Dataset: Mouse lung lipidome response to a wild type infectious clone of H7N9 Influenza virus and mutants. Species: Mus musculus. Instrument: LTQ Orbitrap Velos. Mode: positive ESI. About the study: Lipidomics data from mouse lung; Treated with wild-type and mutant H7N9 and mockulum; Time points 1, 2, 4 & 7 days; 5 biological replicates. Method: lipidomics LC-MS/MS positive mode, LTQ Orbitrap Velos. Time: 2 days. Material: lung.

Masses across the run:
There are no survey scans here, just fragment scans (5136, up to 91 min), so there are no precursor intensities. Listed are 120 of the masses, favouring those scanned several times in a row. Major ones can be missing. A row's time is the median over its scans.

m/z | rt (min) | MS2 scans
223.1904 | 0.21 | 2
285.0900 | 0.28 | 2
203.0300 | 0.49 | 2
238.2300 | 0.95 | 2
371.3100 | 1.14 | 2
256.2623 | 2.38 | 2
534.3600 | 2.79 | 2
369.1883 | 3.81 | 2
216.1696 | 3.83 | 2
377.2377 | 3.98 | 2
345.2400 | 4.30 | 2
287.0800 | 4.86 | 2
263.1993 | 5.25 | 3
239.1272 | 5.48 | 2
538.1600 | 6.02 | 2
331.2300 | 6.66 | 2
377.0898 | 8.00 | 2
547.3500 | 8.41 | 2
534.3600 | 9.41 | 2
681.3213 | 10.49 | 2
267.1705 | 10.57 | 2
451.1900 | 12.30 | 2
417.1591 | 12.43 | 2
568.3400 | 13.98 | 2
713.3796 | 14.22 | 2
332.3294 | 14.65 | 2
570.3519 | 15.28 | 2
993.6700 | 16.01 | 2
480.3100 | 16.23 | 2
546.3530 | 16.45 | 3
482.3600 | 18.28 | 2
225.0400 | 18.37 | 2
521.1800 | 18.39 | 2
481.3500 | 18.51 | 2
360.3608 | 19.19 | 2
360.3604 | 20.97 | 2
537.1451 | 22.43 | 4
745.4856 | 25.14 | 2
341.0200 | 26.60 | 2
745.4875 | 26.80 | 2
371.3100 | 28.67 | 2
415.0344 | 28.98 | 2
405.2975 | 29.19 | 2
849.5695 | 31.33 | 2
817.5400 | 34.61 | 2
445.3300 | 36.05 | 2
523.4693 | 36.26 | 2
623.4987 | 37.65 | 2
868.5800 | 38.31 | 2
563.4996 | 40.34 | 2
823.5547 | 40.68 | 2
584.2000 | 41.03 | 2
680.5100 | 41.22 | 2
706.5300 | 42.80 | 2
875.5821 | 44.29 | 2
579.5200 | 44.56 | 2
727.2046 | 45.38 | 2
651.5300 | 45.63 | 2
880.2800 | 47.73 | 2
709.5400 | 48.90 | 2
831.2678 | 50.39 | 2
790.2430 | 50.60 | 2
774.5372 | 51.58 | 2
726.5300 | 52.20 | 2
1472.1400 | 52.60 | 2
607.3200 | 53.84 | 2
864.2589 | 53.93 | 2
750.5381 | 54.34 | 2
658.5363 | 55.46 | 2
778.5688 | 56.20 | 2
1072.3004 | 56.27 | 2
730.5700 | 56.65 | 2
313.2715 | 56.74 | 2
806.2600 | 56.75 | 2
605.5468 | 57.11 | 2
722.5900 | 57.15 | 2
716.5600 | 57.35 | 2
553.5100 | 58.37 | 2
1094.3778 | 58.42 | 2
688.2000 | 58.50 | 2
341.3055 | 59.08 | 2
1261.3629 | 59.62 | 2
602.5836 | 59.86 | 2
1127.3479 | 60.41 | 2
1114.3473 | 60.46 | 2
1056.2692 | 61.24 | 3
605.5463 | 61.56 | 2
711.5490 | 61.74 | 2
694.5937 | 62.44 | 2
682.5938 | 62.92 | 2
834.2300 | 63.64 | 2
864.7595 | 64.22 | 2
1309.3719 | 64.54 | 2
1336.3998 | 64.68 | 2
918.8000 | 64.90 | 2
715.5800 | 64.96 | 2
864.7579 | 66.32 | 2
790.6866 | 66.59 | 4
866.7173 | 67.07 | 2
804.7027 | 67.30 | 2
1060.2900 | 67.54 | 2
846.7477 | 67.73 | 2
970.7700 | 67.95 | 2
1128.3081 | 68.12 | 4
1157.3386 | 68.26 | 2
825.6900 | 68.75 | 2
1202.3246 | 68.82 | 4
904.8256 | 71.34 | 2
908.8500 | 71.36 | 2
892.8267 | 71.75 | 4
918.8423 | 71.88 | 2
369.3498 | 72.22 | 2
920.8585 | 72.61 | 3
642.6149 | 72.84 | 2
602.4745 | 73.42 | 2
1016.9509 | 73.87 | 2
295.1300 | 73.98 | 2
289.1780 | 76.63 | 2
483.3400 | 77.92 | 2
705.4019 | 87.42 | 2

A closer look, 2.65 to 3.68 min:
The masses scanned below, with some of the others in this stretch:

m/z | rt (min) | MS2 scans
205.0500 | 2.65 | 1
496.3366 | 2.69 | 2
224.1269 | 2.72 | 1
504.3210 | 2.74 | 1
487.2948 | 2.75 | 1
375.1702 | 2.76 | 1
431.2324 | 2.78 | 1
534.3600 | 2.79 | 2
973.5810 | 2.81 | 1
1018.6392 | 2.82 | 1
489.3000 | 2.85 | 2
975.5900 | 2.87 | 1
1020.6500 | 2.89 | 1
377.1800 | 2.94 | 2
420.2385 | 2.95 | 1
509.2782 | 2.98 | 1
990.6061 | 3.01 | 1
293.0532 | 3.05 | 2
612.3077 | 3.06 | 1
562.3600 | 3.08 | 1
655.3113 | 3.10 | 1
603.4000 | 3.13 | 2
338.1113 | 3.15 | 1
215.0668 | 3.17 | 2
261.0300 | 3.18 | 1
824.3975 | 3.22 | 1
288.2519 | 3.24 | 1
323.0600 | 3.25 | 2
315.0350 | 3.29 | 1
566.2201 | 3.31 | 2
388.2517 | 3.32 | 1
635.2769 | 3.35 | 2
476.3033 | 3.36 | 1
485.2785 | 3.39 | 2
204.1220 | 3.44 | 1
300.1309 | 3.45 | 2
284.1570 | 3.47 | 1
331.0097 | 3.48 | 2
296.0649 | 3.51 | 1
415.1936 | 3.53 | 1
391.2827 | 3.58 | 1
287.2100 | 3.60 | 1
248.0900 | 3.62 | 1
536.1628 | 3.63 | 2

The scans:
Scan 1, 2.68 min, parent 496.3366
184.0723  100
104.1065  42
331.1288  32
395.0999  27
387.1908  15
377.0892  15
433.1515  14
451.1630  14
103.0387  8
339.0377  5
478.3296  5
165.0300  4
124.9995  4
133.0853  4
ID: [M+H]+ of LPC 16:0, C24H50NO7P (rule-based lipid annotation).
Assigned peaks: 103.0387 C4H7O3+; 104.1065 C5H14NO+; 165.0300 C5H10O4P+; 184.0723 C5H15NO4P+

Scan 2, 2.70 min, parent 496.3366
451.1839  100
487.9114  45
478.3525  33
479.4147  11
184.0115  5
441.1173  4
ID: Ion formula probably C24H51NO7P+. Some main peaks are unassigned, so the spectrum may be mixed.

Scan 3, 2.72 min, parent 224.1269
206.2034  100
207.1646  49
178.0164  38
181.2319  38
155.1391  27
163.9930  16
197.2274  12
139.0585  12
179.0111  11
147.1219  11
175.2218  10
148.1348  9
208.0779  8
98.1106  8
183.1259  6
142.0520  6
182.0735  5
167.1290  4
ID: Ion formula C12H18NO3+; adduct and structure open. A better scan would help confirm this. Some main peaks are unassigned, so the spectrum may be mixed.

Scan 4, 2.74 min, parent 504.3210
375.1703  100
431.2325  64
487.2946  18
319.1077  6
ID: Ion formula probably C29H47NO4P+. (p = 0.59).
Assigned peaks: 319.1077 C17H20O4P+ (C12H27N lost); 375.1703 C21H28O4P+ (C8H19N lost); 431.2325 C25H36O4P+ (C4H11N lost); 487.2946 C29H44O4P+ (NH3 lost)
Ranked candidates for C29H43O4P [M+NH4]+: CC(C)(C)c1cc2c(c(C(C)(C)C)c1)OP(=O)(O)Oc1c(cc(C(C)(C)C)cc1C(C)(C)C)C2 0.29; none of these 0.71

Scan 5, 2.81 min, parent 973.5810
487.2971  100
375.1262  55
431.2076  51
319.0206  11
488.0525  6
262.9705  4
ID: C58H87O8P2+; most likely C29H43O4P as [2M+H]+. No structure assigned. This ion alone may not settle the call. (p = 0.76).
Assigned peaks: 375.1262 C20H25O3P2+; 431.2076 C21H37O5P2+; 487.2971 C36H39O+

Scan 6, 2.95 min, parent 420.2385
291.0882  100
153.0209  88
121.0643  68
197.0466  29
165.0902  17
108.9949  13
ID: [M+NH4]+ of C20H34O6S, probably entsufon, CC(C)(C)CC(C)(C)c1ccc(OCCOCCOCCS(=O)(=O)O)cc1. (p = 0.81).
Assigned peaks: 108.9949 C2H5O3S+; 121.0643 C8H9O+; 153.0209 C4H9O4S+; 165.0902 C10H13O2+; 197.0466 C6H13O5S+; 291.0882 C12H19O6S+ (C8H19N lost)
Ranked candidates for C20H34O6S [M+NH4]+: entsufon, CC(C)(C)CC(C)(C)c1ccc(OCCOCCOCCS(=O)(=O)O)cc1 0.81; none of these 0.19

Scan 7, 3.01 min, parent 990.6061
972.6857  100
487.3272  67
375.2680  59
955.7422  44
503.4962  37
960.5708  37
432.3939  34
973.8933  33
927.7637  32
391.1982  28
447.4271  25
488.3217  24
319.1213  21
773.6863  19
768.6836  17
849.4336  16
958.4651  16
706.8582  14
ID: Ion formula probably C58H90NO8P2+. This ion alone may not settle the call.

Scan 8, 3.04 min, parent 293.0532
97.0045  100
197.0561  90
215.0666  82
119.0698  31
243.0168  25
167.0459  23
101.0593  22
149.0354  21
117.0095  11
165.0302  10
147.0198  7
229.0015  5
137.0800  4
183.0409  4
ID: Formula candidates: C7H19O8P2+, score 0.68; C12H15NaO5P+, score 0.14. If right, neutral C7H18O8P2, [M+H]+. Assuming C7H19O8P2+: assigned ions: 243.0168 C6H13O6P2+, 229.0015 C5H11O6P2+, 197.0561 C6H14O5P+, 167.0459 C5H12O4P+, 165.0302 C5H10O4P+, 149.0354 C5H10O3P+, 147.0198 C5H8O3P+, 119.0698 C5H11O3+, 101.0593 C5H9O2+, 97.0045 CH6O3P+.

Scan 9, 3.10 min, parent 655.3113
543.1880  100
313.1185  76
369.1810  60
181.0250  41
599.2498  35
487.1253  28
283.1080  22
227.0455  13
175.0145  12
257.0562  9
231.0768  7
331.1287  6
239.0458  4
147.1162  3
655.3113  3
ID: Formula candidates: C40H44N2NaO5+, score 0.27. Precursor loses C4H8 to 599.2498.

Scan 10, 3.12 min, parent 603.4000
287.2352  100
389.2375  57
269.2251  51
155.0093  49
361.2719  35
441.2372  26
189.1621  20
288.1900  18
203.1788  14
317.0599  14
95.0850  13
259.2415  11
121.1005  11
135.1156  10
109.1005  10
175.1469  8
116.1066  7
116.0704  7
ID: Fragments with one fitting formula: 135.1156 C10H15+, 121.1005 C9H13+, 116.1066 C6H14NO+, 116.0704 C5H10NO2+, 109.1005 C8H13+, 95.0850 C7H11+.

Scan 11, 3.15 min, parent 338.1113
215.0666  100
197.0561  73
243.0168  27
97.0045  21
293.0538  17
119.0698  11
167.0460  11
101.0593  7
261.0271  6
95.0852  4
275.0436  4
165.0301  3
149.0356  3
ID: Formula candidates: C14H22NNaO5P+, score 0.18. Precursor loses C2H7N to 293.0538. Fragments with one fitting formula: 119.0698 C5H11O3+, 101.0593 C5H9O2+.

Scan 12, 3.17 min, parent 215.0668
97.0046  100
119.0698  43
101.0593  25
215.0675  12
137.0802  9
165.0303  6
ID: Ion formula probably C6H16O6P+. (p = 0.68). Likely class: Organic phosphonic acids and derivatives.
Assigned peaks: 97.0046 CH6O3P+ (C5H10O3 lost); 101.0593 C5H9O2+; 119.0698 C5H11O3+ (CH5O3P lost); 165.0303 C5H10O4P+; 215.0675 C6H16O6P+ precursor

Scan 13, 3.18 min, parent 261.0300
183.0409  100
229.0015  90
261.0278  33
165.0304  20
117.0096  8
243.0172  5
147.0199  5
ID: Likely metal adduct ion. (p = 0.72)

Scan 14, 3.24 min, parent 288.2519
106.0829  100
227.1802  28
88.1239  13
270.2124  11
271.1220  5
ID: Ion formula probably C16H34NO3+. Some main peaks are unassigned, so the spectrum may be mixed.

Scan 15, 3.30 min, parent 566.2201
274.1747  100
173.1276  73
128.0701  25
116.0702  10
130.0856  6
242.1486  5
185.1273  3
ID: Fragments with one fitting formula: 173.1276 C8H17N2O2+, 130.0856 C6H12NO2+, 128.0701 C6H10NO2+, 116.0702 C5H10NO2+.

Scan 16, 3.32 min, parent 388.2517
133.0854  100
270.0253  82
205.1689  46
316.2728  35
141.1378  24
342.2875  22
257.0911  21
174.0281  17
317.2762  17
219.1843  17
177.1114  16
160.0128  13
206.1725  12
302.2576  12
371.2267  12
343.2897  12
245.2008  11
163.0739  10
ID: [M+NH4]+ of C16H34O9, probably Octaethylene glycol, OCCOCCOCCOCCOCCOCCOCCOCCO.

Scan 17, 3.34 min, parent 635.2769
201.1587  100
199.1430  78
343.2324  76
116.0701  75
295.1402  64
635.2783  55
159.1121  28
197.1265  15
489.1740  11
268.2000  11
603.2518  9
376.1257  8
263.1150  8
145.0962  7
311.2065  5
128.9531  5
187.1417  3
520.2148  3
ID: Fragments with one fitting formula: 159.1121 C7H15N2O2+, 145.0962 C6H13N2O2+, 116.0701 C5H10NO2+.

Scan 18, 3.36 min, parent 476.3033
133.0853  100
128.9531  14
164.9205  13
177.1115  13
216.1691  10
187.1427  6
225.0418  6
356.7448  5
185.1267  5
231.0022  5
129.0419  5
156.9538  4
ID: Tentatively decaethylene glycol, OCCOCCOCCOCCOCCOCCOCCOCCOCCOCCO (C20H42O11, [M+NH4]+). (p = 0.70).
Assigned peaks: 133.0853 C6H13O3+; 177.1115 C8H17O4+
Ranked candidates for C20H42O11 [M+NH4]+: decaethylene glycol, OCCOCCOCCOCCOCCOCCOCCOCCOCCOCCO 0.70; none of these 0.30

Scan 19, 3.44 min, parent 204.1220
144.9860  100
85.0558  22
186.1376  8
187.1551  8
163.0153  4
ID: Ion formula probably C9H18NO4+. Some main peaks are unassigned, so the spectrum may be mixed.

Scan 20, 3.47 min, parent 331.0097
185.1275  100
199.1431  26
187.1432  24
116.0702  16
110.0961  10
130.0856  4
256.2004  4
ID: Likely inorganic or metal-containing ion. A better scan would help confirm this. (p = 0.78)

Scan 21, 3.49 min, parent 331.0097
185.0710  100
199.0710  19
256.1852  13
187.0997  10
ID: Likely inorganic or metal-containing ion. A better scan would help confirm this. (p = 0.78)

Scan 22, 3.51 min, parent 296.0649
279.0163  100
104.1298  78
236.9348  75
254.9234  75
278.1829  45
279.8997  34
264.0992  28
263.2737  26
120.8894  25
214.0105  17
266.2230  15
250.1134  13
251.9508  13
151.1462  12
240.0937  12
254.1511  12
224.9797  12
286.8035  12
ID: Ion formula probably C8H20KNO6P+. A better scan would help confirm this. Some main peaks are unassigned, so the spectrum may be mixed.

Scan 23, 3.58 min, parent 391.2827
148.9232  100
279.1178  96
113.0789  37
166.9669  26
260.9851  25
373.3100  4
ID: Ion formula probably C24H39O4+. A better scan would help confirm this. Some main peaks are unassigned, so the spectrum may be mixed.

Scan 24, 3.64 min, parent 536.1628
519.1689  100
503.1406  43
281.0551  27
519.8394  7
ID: Likely siloxane background ion. A better scan would help confirm this. (p = 0.93)

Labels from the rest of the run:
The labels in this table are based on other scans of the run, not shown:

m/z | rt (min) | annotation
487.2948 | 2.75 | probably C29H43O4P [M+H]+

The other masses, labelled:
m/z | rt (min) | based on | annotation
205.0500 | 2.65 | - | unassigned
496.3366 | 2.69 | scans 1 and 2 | LPC 16:0, C24H50NO7P [M+H]+
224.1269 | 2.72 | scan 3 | probably C12H18NO3+ (the spectrum may be mixed)
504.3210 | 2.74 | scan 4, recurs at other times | tentatively C29H47NO4P+ (perhaps background, or a peak's tail)
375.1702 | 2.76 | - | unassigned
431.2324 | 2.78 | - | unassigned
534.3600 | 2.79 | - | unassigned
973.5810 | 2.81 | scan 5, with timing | probably [2M+H]+ of the molecule that gives 487.2948 (C29H43O4P)
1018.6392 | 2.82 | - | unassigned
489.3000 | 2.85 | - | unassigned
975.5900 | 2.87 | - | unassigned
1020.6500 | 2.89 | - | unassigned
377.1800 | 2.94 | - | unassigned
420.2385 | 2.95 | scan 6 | likely entsufon, C20H34O6S [M+NH4]+, usually a lab contaminant
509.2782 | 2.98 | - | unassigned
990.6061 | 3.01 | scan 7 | tentatively C58H90NO8P2+
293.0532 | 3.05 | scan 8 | unassigned
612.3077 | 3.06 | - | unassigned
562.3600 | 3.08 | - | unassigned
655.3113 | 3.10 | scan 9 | unassigned
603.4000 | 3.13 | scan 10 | unassigned
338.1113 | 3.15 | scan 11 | unassigned
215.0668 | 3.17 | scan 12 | tentatively C6H16O6P+
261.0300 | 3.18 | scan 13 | probably a metal adduct ion
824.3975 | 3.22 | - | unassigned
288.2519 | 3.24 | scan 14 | tentatively C16H34NO3+ (the spectrum may be mixed)
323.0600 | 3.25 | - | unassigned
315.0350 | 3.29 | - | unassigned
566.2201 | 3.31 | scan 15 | unassigned
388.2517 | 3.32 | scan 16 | likely Octaethylene glycol, C16H34O9 [M+NH4]+, usually a lab contaminant
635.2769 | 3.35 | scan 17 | unassigned
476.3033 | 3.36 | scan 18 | tentatively decaethylene glycol, C20H42O11 [M+NH4]+, usually a lab contaminant
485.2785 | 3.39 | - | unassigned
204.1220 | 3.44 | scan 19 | tentatively C9H18NO4+ (the spectrum may be mixed)
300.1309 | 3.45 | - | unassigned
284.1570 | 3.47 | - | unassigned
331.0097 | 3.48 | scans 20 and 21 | probably an inorganic or metal-containing ion
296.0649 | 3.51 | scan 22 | tentatively C8H20KNO6P+ (the spectrum may be mixed)
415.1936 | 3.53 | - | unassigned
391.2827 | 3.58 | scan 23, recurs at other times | tentatively C24H39O4+ (the spectrum may be mixed) (perhaps background, or a peak's tail)
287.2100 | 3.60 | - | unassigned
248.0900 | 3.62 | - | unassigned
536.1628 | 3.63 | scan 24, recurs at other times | probably a siloxane background ion (perhaps background, or a peak's tail)

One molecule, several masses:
- At 2.75 min, 2 masses probably come from one molecule, C29H43O4P: 487.2948 [M+H]+ and 973.5810 [2M+H]+.